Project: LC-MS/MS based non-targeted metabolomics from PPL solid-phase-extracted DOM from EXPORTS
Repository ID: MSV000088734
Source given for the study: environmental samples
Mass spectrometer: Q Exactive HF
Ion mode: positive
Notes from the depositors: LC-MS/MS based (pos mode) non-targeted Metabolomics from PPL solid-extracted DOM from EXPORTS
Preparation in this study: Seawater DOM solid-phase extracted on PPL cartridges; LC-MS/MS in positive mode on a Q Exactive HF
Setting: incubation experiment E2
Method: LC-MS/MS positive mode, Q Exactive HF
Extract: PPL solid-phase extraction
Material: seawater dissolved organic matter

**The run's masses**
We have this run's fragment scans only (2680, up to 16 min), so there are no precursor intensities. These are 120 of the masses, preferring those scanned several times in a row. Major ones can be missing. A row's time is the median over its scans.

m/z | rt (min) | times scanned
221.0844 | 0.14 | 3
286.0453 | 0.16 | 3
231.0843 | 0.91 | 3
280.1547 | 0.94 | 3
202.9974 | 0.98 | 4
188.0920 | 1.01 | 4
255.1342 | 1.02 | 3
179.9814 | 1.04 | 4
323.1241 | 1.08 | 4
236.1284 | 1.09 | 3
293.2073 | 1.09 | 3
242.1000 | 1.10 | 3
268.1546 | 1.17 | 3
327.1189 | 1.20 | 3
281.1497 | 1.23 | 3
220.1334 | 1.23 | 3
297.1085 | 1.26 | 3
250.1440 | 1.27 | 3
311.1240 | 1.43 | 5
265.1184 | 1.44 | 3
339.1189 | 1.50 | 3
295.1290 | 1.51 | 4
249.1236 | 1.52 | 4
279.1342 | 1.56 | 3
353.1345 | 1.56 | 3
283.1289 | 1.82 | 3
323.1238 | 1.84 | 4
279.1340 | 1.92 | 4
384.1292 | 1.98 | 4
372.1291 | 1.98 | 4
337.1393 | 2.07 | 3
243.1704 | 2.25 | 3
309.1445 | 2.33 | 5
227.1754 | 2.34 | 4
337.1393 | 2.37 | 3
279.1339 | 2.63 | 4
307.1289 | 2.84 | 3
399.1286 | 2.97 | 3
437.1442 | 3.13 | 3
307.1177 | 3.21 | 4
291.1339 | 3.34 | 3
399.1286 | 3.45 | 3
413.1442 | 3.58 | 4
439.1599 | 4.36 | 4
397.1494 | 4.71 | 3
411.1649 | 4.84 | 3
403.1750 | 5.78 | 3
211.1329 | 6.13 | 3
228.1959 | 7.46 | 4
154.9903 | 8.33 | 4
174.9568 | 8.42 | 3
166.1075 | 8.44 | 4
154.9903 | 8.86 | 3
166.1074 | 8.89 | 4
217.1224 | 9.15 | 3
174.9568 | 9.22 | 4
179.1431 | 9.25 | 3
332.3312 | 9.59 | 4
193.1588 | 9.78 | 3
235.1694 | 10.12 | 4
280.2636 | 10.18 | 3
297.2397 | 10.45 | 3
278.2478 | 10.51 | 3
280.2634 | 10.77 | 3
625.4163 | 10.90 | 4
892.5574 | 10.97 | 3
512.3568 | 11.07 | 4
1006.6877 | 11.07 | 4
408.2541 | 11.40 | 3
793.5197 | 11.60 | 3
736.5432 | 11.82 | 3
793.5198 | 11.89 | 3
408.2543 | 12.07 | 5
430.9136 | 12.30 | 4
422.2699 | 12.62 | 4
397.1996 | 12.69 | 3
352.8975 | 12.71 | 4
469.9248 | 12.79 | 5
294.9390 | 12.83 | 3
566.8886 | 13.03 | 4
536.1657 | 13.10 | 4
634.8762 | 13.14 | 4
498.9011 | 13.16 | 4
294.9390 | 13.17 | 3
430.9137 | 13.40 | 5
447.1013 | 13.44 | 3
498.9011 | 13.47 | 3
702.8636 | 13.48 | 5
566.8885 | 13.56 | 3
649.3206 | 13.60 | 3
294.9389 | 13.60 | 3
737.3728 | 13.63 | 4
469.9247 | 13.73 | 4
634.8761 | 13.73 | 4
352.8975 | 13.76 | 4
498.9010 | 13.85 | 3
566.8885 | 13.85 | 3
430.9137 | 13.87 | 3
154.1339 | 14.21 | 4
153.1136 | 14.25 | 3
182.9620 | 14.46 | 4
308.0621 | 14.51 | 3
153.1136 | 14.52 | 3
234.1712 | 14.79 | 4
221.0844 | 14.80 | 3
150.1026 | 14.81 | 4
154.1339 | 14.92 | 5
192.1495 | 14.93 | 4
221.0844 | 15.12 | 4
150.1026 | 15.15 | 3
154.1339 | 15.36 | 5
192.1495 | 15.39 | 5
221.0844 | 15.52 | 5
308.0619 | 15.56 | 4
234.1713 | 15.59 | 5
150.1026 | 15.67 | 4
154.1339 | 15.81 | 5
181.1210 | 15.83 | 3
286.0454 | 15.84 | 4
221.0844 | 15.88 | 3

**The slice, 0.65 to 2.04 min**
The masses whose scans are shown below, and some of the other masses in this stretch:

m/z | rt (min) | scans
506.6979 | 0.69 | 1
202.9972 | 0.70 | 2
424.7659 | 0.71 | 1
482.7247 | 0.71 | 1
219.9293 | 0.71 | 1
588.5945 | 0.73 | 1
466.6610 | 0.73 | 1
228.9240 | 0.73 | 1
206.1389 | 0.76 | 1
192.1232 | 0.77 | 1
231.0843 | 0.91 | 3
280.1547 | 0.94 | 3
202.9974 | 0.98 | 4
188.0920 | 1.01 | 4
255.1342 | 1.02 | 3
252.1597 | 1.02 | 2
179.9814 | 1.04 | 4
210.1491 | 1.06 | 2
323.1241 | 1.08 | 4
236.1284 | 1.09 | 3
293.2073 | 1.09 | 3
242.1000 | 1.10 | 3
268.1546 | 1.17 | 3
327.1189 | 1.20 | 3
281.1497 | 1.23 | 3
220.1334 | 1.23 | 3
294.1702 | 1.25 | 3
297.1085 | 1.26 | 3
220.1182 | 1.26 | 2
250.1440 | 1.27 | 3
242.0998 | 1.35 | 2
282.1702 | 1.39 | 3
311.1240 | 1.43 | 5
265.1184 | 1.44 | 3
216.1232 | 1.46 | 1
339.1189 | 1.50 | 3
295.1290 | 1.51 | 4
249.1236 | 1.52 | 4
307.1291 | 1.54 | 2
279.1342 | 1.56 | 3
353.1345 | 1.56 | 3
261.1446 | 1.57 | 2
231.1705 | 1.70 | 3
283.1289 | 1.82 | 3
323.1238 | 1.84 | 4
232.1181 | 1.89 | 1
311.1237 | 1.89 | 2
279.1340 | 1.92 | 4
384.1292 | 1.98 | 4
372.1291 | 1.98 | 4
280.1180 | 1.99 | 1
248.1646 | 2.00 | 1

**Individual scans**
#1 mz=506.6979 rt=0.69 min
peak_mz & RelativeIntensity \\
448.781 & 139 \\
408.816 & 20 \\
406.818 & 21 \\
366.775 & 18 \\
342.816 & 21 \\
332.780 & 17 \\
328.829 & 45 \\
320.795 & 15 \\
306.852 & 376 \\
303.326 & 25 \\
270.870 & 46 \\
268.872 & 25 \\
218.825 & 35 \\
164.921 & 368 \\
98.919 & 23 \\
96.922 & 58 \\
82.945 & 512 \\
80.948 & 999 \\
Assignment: Likely inorganic or metal-containing ion. (p = 0.65)

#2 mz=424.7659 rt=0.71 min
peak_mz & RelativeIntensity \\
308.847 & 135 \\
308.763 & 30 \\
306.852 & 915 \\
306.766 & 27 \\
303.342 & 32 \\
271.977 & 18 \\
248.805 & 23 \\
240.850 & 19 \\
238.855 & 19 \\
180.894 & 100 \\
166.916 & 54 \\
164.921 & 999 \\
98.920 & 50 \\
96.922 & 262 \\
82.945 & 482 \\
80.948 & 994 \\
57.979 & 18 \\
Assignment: Likely inorganic or metal-containing ion. (p = 0.65)

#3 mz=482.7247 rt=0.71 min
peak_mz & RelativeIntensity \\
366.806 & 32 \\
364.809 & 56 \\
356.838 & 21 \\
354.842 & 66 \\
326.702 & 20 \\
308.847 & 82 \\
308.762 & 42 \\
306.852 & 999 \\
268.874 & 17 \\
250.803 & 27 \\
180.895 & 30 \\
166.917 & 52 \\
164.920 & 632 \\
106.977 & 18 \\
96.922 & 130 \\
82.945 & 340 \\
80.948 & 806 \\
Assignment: Likely inorganic or metal-containing ion. (p = 0.65)

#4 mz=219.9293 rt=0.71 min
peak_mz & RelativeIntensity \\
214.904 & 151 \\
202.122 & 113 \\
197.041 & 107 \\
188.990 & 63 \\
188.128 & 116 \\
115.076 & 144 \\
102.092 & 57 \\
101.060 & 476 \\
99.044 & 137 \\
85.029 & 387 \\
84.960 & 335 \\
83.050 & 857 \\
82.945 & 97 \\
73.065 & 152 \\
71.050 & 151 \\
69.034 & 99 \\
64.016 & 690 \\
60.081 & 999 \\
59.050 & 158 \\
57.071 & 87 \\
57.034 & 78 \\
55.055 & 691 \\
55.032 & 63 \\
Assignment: Unassigned.

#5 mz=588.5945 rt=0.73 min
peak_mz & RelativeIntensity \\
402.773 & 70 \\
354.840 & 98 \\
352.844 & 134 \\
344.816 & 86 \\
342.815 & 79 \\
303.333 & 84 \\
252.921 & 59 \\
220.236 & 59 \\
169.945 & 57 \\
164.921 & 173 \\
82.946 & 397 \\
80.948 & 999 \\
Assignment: Likely inorganic or metal-containing ion. (p = 0.65)

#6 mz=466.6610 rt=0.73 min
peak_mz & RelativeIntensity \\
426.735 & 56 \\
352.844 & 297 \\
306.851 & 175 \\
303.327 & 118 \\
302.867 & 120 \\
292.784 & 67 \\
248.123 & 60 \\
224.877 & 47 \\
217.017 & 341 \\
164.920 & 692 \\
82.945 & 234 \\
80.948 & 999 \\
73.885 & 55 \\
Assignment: Likely inorganic or metal-containing ion. (p = 0.65)

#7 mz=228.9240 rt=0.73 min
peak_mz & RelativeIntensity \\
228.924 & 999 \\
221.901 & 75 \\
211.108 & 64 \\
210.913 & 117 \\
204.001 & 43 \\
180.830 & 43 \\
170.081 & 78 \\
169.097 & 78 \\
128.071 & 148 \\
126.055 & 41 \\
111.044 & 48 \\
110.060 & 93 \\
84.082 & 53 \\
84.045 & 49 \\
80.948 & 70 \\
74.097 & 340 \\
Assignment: Likely inorganic or metal-containing ion. This scan alone may not settle the call. (p = 0.78)

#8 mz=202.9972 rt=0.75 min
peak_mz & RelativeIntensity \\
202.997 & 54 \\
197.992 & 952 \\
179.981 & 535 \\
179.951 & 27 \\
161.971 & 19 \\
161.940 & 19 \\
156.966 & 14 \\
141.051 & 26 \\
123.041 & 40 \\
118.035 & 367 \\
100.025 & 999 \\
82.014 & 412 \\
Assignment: Likely magnesium adduct ion: MgC4H7N2O4S+. (p = 0.50)

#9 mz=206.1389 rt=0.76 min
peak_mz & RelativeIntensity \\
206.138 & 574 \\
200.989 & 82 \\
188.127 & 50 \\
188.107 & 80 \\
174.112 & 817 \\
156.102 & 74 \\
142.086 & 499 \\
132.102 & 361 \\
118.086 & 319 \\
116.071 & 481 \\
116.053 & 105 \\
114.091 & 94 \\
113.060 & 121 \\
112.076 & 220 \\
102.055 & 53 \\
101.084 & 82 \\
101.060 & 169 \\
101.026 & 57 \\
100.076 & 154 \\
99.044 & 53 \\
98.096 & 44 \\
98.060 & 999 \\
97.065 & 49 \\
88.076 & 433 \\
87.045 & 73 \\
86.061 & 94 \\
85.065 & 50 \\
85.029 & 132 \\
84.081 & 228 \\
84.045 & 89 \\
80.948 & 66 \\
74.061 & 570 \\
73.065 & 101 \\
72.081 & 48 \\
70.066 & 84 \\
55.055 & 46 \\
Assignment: C9H20NO4+; most likely C9H19NO4 as [M+H]+. No structure assigned. (p = 0.77).
Possible structures for C9H19NO4 [M+H]+ (probability):
4-(dimethylamino)-2-methoxy-6-methyloxane-3,5-diol, COC1OC(C)C(O)C(N(C)C)C1O: 18%
something else: 82%
Peaks:
55.055 = C4H7+ (loss of C5H13NO4)
70.066 = C4H8N+ (loss of C5H12O4)
72.081 = C4H10N+ (loss of C5H10O4)
73.065 = C4H9O+ (loss of C5H11NO3)
74.061 = C3H8NO+ (loss of C6H12O3)
84.045 = C4H6NO+
84.081 = C5H10N+ (loss of C4H10O4)
85.029 = C4H5O2+
85.065 = C5H9O+ (loss of C4H11NO3)
86.061 = C4H8NO+ (loss of C5H12O3)
87.045 = C4H7O2+ (loss of C5H13NO2)
88.076 = C4H10NO+ (loss of C5H10O3)
97.065 = C6H9O+
98.060 = C5H8NO+
98.096 = C6H12N+ (loss of C3H8O4)
99.044 = C5H7O2+
100.076 = C5H10NO+ (loss of C4H10O3)
101.060 = C5H9O2+ (loss of C4H11NO2)
102.055 = C4H8NO2+ (loss of C5H12O2)
112.076 = C6H10NO+
113.060 = C6H9O2+
114.091 = C6H12NO+ (loss of C3H8O3)
116.071 = C5H10NO2+ (loss of C4H10O2)
118.086 = C5H12NO2+ (loss of C4H8O2)
132.102 = C6H14NO2+ (loss of C3H6O2)
142.086 = C7H12NO2+
156.102 = C8H14NO2+
174.112 = C8H16NO3+ (loss of CH4O)
206.138 = C9H20NO4+ precursor

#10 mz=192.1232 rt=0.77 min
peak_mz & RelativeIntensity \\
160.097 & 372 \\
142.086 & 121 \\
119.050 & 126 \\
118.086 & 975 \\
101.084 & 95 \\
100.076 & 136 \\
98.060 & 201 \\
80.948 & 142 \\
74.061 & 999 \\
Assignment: C8H18NO4+; most likely C8H17NO4 as [M+H]+. No structure assigned. (p = 0.91).
Peaks:
74.061 = C3H8NO+ (loss of C5H10O3)
98.060 = C5H8NO+
100.076 = C5H10NO+ (loss of C3H8O3)
118.086 = C5H12NO2+ (loss of C3H6O2)
160.097 = C7H14NO3+ (loss of CH4O)

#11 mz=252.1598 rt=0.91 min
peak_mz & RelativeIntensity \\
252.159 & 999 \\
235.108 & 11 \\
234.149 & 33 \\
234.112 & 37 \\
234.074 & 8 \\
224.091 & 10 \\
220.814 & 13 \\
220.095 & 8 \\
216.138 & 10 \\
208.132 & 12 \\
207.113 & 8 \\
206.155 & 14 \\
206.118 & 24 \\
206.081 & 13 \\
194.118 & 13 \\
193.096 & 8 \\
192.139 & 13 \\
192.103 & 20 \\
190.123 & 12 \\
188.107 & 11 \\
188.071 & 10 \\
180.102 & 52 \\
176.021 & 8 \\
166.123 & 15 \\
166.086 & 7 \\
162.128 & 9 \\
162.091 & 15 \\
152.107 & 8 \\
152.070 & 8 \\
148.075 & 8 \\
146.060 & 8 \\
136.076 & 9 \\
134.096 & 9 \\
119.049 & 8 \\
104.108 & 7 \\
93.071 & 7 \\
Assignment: Ion formula C14H22NO3+; adduct and structure open. (p = 0.95).
Peaks:
93.071 = C7H9+ (loss of C7H13NO3)
104.108 = C5H14NO+ (loss of C9H8O2)
119.049 = C8H7O+ (loss of C6H15NO2)
136.076 = C8H10NO+ (loss of C6H12O2)
148.075 = C9H10NO+ (loss of C5H12O2)
152.107 = C9H14NO+ (loss of C5H8O2)
162.091 = C10H12NO+ (loss of C4H10O2)
162.128 = C11H16N+ (loss of C3H6O3)
166.086 = C9H12NO2+ (loss of C5H10O)
166.123 = C10H16NO+ (loss of C4H6O2)
180.102 = C10H14NO2+ (loss of C4H8O)
190.123 = C12H16NO+ (loss of C2H6O2)
192.103 = C11H14NO2+ (loss of C3H8O)
192.139 = C12H18NO+ (loss of C2H4O2)
194.118 = C11H16NO2+ (loss of C3H6O)
206.118 = C12H16NO2+ (loss of C2H6O)
206.155 = C13H20NO+ (loss of CH2O2)
216.138 = C14H18NO+ (loss of 2 H2O)
234.149 = C14H20NO2+ (loss of H2O)
252.159 = C14H22NO3+ precursor

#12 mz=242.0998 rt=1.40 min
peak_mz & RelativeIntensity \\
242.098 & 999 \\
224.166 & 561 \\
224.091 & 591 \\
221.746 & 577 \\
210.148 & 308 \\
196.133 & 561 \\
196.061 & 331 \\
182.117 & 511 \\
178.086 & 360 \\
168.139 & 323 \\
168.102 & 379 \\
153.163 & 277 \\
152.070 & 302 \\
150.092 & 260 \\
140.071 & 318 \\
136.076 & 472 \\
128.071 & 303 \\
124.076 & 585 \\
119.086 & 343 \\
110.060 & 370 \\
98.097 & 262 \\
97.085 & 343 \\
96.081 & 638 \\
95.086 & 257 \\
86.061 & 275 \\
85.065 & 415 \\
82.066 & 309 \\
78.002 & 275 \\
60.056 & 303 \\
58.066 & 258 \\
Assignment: C9H17NNaO5+; most likely C9H17NO5 as [M+Na]+. No structure assigned. (p = 0.93). Class: Organooxygen compounds. This ion alone may not settle the call.
Peaks:
58.066 = C3H8N+ (loss of C6H9NaO5)
82.066 = C5H8N+ (loss of C4H9NaO5)
85.065 = C5H9O+ (loss of C4H8NNaO4)
86.061 = C4H8NO+ (loss of C5H9NaO4)
95.086 = C7H11+ (loss of C2H6NNaO5)
96.081 = C6H10N+ (loss of C3H7NaO5)
98.097 = C6H12N+ (loss of C3H5NaO5)
110.060 = C6H8NO+
119.086 = C9H11+
124.076 = C7H10NO+
128.071 = C6H10NO2+ (loss of C3H7NaO3)
136.076 = C8H10NO+
140.071 = C7H10NO2+
150.092 = C9H12NO+
152.070 = C8H10NO2+
168.102 = C9H14NO2+
224.091 = C9H15NNaO4+ (loss of H2O)
242.098 = C9H17NNaO5+ precursor

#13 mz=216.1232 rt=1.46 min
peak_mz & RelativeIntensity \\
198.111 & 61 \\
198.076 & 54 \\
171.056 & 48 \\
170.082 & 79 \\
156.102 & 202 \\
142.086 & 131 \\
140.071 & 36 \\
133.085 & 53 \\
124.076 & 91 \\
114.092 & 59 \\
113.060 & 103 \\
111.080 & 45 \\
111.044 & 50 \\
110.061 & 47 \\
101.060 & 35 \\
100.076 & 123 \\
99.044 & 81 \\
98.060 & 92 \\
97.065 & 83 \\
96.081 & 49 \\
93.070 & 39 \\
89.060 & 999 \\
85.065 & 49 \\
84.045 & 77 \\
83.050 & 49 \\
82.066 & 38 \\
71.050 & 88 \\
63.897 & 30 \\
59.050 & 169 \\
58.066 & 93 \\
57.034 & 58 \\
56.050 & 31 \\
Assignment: C10H18NO4+; most likely C10H17NO4 as [M+H]+. No structure assigned. (p = 0.77).
Peaks:
57.034 = C3H5O+ (loss of C7H13NO3)
58.066 = C3H8N+ (loss of C7H10O4)
59.050 = C3H7O+ (loss of C7H11NO3)
71.050 = C4H7O+ (loss of C6H11NO3)
83.050 = C5H7O+ (loss of C5H11NO3)
84.045 = C4H6NO+ (loss of C6H12O3)
85.065 = C5H9O+ (loss of C5H9NO3)
89.060 = C4H9O2+ (loss of C6H9NO2)
96.081 = C6H10N+ (loss of C4H8O4)
97.065 = C6H9O+ (loss of C4H9NO3)
98.060 = C5H8NO+ (loss of C5H10O3)
99.044 = C5H7O2+ (loss of C5H11NO2)
100.076 = C5H10NO+ (loss of C5H8O3)
110.061 = C6H8NO+ (loss of C4H10O3)
111.044 = C6H7O2+ (loss of C4H11NO2)
111.080 = C7H11O+ (loss of C3H7NO3)
113.060 = C6H9O2+ (loss of C4H9NO2)
114.092 = C6H12NO+ (loss of C4H6O3)
124.076 = C7H10NO+ (loss of C3H8O3)
142.086 = C7H12NO2+ (loss of C3H6O2)
156.102 = C8H14NO2+ (loss of C2H4O2)
170.082 = C8H12NO3+ (loss of C2H6O)

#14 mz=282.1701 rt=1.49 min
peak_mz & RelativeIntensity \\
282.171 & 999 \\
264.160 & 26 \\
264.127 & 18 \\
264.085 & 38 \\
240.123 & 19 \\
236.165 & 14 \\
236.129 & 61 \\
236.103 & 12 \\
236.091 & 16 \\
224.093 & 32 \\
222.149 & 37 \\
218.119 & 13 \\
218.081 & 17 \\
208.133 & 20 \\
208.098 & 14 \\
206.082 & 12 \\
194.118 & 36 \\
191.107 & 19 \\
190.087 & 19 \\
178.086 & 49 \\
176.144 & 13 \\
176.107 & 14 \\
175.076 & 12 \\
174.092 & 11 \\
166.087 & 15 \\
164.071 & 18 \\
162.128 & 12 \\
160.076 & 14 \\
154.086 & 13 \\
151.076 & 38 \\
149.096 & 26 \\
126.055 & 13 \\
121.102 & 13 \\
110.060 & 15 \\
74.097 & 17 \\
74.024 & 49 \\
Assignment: C15H24NO4+; most likely C15H23NO4 as [M+H]+. No structure assigned. (p = 0.77).
Peaks:
74.024 = C2H4NO2+
74.097 = C4H12N+
110.060 = C6H8NO+ (loss of C9H16O3)
121.102 = C9H13+ (loss of C6H11NO4)
126.055 = C6H8NO2+ (loss of C9H16O2)
149.096 = C10H13O+ (loss of C5H11NO3)
151.076 = C9H11O2+ (loss of C6H13NO2)
154.086 = C8H12NO2+ (loss of C7H12O2)
162.128 = C11H16N+ (loss of C4H8O4)
164.071 = C9H10NO2+ (loss of C6H14O2)
166.087 = C9H12NO2+ (loss of C6H12O2)
176.107 = C11H14NO+ (loss of C4H10O3)
176.144 = C12H18N+ (loss of C3H6O4)
178.086 = C10H12NO2+ (loss of C5H12O2)
191.107 = C12H15O2+ (loss of C3H9NO2)
194.118 = C11H16NO2+ (loss of C4H8O2)
208.098 = C11H14NO3+ (loss of C4H10O)
208.133 = C12H18NO2+ (loss of C3H6O2)
218.119 = C13H16NO2+
222.149 = C13H20NO2+ (loss of C2H4O2)
224.093 = C11H14NO4+ (loss of C4H10)
236.129 = C13H18NO3+ (loss of C2H6O)
236.165 = C14H22NO2+ (loss of CH2O2)
240.123 = C12H18NO4+ (loss of C3H6)
264.160 = C15H22NO3+ (loss of H2O)
282.171 = C15H24NO4+ precursor

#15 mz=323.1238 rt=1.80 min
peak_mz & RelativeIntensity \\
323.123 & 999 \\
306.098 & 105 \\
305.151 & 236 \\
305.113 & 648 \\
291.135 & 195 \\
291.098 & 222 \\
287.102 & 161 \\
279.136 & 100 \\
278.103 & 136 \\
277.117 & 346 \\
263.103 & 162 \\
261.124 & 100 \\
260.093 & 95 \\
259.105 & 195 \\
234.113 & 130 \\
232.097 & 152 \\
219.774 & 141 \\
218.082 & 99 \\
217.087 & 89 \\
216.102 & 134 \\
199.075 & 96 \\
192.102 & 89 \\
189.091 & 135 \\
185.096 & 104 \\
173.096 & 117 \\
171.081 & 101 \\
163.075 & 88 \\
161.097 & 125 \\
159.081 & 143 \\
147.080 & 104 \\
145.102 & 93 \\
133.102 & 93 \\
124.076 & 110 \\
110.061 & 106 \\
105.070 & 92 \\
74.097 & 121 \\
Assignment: Ion formula C15H19N2O6+; adduct and structure open. (p = 0.99).
Peaks:
74.097 = C4H12N+
105.070 = C8H9+
110.061 = C6H8NO+
124.076 = C7H10NO+ (loss of C8H9NO5)
133.102 = C10H13+ (loss of C5H6N2O6)
145.102 = C11H13+ (loss of C4H6N2O6)
147.080 = C10H11O+ (loss of C5H8N2O5)
159.081 = C11H11O+ (loss of C4H8N2O5)
161.097 = C11H13O+ (loss of C4H6N2O5)
163.075 = C10H11O2+ (loss of C5H8N2O4)
171.081 = C12H11O+ (loss of C3H8N2O5)
173.096 = C12H13O+ (loss of C3H6N2O5)
185.096 = C13H13O+ (loss of C2H6N2O5)
189.091 = C12H13O2+ (loss of C3H6N2O4)
192.102 = C11H14NO2+ (loss of C4H5NO4)
199.075 = C13H11O2+ (loss of C2H8N2O4)
216.102 = C13H14NO2+ (loss of C2H5NO4)
217.087 = C13H13O3+ (loss of C2H6N2O3)
218.082 = C12H12NO3+ (loss of C3H7NO3)
232.097 = C13H14NO3+ (loss of C2H5NO3)
234.113 = C13H16NO3+ (loss of C2H3NO3)
259.105 = C11H17NO6+•
260.093 = C14H14NO4+ (loss of CH5NO2)
261.124 = C14H17N2O3+ (loss of CH2O3)
263.103 = C13H15N2O4+ (loss of C2H4O2)
278.103 = C14H16NO5+ (loss of CH3NO)
291.098 = C14H15N2O5+ (loss of CH4O)
305.113 = C15H17N2O5+ (loss of H2O)
306.098 = C15H16NO6+ (loss of NH3)
323.123 = C15H19N2O6+ precursor

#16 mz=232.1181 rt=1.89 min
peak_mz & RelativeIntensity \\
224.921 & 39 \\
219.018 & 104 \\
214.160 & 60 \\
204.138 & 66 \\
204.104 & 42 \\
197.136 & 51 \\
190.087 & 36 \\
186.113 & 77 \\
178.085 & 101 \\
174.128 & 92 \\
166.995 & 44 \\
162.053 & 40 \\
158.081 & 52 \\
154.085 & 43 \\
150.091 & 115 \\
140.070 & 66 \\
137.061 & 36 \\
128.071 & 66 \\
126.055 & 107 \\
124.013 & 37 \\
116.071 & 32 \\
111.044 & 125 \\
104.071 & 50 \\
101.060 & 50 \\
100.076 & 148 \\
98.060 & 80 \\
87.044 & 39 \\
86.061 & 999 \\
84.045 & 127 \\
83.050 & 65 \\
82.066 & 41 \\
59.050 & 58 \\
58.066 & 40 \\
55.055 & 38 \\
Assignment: C10H18NO5+; most likely C10H17NO5 as [M+H]+. No structure assigned. (p = 0.82). Class: Carboxylic acids and derivatives.
Peaks:
59.050 = C3H7O+ (loss of C7H11NO4)
82.066 = C5H8N+ (loss of C5H10O5)
83.050 = C5H7O+ (loss of C5H11NO4)
84.045 = C4H6NO+ (loss of C6H12O4)
86.061 = C4H8NO+ (loss of C6H10O4)
98.060 = C5H8NO+ (loss of C5H10O4)
100.076 = C5H10NO+ (loss of C5H8O4)
101.060 = C5H9O2+ (loss of C5H9NO3)
104.071 = C4H10NO2+ (loss of C6H8O3)
111.044 = C6H7O2+ (loss of C4H11NO3)
126.055 = C6H8NO2+ (loss of C4H10O3)
128.071 = C6H10NO2+ (loss of C4H8O3)
150.091 = C9H12NO+
158.081 = C7H12NO3+ (loss of C3H6O2)
186.113 = C9H16NO3+ (loss of CH2O2)

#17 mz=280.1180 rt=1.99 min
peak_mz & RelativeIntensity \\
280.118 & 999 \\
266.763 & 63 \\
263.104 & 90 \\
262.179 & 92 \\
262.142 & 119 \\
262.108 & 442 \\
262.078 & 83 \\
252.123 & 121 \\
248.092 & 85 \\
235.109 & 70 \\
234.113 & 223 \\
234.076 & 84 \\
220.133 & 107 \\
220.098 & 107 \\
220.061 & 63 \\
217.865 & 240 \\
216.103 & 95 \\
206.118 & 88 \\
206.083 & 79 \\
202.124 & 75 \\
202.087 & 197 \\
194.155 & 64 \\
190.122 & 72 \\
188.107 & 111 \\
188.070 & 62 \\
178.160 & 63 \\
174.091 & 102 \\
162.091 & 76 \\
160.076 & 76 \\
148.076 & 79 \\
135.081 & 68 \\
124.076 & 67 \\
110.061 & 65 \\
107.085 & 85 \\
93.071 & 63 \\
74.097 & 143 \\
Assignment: Ion formula C14H18NO5+; adduct and structure open. (p = 0.98).
Peaks:
74.097 = C4H12N+
93.071 = C7H9+ (loss of C7H9NO5)
107.085 = C8H11+ (loss of C6H7NO5)
110.061 = C6H8NO+ (loss of C8H10O4)
124.076 = C7H10NO+ (loss of C7H8O4)
135.081 = C9H11O+ (loss of C5H7NO4)
148.076 = C9H10NO+ (loss of C5H8O4)
160.076 = C10H10NO+ (loss of C4H8O4)
162.091 = C10H12NO+ (loss of C4H6O4)
188.107 = C12H14NO+ (loss of C2H4O4)
190.122 = C12H16NO+ (loss of C2H2O4)
202.087 = C12H12NO2+ (loss of C2H6O3)
202.124 = C13H16NO+ (loss of CH2O4)
206.083 = C11H12NO3+ (loss of C3H6O2)
206.118 = C12H16NO2+ (loss of C2H2O3)
216.103 = C13H14NO2+ (loss of CH2O2 + H2O)
220.061 = C11H10NO4+ (loss of C3H8O)
220.098 = C12H14NO3+ (loss of C2H4O2)
234.076 = C12H12NO4+ (loss of C2H6O)
234.113 = C13H16NO3+ (loss of CH2O2)
248.092 = C13H14NO4+ (loss of CH4O)
262.108 = C14H16NO4+ (loss of H2O)
280.118 = C14H18NO5+ precursor

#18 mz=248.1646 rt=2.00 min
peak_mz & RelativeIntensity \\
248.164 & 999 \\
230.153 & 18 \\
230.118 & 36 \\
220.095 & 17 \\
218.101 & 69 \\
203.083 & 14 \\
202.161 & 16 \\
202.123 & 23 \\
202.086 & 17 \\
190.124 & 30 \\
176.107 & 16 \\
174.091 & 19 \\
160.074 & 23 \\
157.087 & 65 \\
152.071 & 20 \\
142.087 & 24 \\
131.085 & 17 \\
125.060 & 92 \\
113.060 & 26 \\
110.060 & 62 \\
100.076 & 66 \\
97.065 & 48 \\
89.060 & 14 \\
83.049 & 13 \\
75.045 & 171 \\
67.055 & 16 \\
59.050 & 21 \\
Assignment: Ion formula C15H22NO2+; adduct and structure open. (p = 1.00).
Peaks:
59.050 = C3H7O+ (loss of C12H15NO)
67.055 = C5H7+ (loss of C10H15NO2)
75.045 = C3H7O2+ (loss of C12H15N)
83.049 = C5H7O+ (loss of C10H15NO)
97.065 = C6H9O+ (loss of C9H13NO)
100.076 = C5H10NO+ (loss of C10H12O)
110.060 = C6H8NO+ (loss of C9H14O)
113.060 = C6H9O2+ (loss of C9H13N)
125.060 = C7H9O2+ (loss of C8H13N)
131.085 = C10H11+ (loss of C5H11NO2)
142.087 = C7H12NO2+ (loss of C8H10)
152.071 = C8H10NO2+ (loss of C7H12)
176.107 = C11H14NO+ (loss of C4H8O)
190.124 = C12H16NO+ (loss of C3H6O)
202.123 = C13H16NO+ (loss of C2H6O)
248.164 = C15H22NO2+ precursor

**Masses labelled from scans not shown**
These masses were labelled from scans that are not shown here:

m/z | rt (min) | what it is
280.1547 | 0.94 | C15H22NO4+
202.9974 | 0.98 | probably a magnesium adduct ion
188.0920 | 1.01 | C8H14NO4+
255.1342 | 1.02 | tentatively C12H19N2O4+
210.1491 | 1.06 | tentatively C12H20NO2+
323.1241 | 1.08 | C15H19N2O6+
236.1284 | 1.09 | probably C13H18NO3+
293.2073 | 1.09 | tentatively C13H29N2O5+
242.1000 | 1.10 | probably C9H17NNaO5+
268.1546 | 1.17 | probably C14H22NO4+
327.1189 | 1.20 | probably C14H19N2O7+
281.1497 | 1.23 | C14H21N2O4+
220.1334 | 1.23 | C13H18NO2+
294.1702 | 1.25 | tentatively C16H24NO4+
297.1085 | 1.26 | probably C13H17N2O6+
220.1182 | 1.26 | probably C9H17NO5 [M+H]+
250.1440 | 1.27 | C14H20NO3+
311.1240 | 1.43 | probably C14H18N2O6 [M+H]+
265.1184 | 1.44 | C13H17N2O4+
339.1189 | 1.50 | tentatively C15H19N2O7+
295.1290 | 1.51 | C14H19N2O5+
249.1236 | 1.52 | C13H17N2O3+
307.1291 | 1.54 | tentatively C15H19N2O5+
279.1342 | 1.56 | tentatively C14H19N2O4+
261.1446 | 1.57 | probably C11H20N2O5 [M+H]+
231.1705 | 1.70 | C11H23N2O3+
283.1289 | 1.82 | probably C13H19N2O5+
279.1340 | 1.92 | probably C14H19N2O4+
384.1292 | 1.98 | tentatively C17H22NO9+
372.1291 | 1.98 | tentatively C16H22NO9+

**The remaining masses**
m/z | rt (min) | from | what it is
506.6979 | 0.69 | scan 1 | probably an inorganic or metal-containing ion
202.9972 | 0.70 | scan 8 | probably a magnesium adduct ion
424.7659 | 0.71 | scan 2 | probably an inorganic or metal-containing ion
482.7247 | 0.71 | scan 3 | probably an inorganic or metal-containing ion
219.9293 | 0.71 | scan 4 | unknown
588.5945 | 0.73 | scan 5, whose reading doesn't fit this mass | unknown
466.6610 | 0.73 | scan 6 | probably an inorganic or metal-containing ion
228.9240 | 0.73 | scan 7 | probably an inorganic or metal-containing ion
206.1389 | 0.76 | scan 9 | probably C9H19NO4 [M+H]+
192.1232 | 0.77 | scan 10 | probably C8H17NO4 [M+H]+
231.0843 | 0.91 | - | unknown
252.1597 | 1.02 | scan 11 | C14H22NO3+
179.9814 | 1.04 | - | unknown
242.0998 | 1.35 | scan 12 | probably C9H17NO5 [M+Na]+
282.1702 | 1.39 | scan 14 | probably C15H23NO4 [M+H]+
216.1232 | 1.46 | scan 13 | probably C10H17NO4 [M+H]+
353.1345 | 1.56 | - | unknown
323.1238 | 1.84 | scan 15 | C15H19N2O6+
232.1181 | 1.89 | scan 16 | probably C10H17NO5 [M+H]+
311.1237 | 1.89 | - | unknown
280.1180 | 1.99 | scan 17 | C14H18NO5+
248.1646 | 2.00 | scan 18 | C15H22NO2+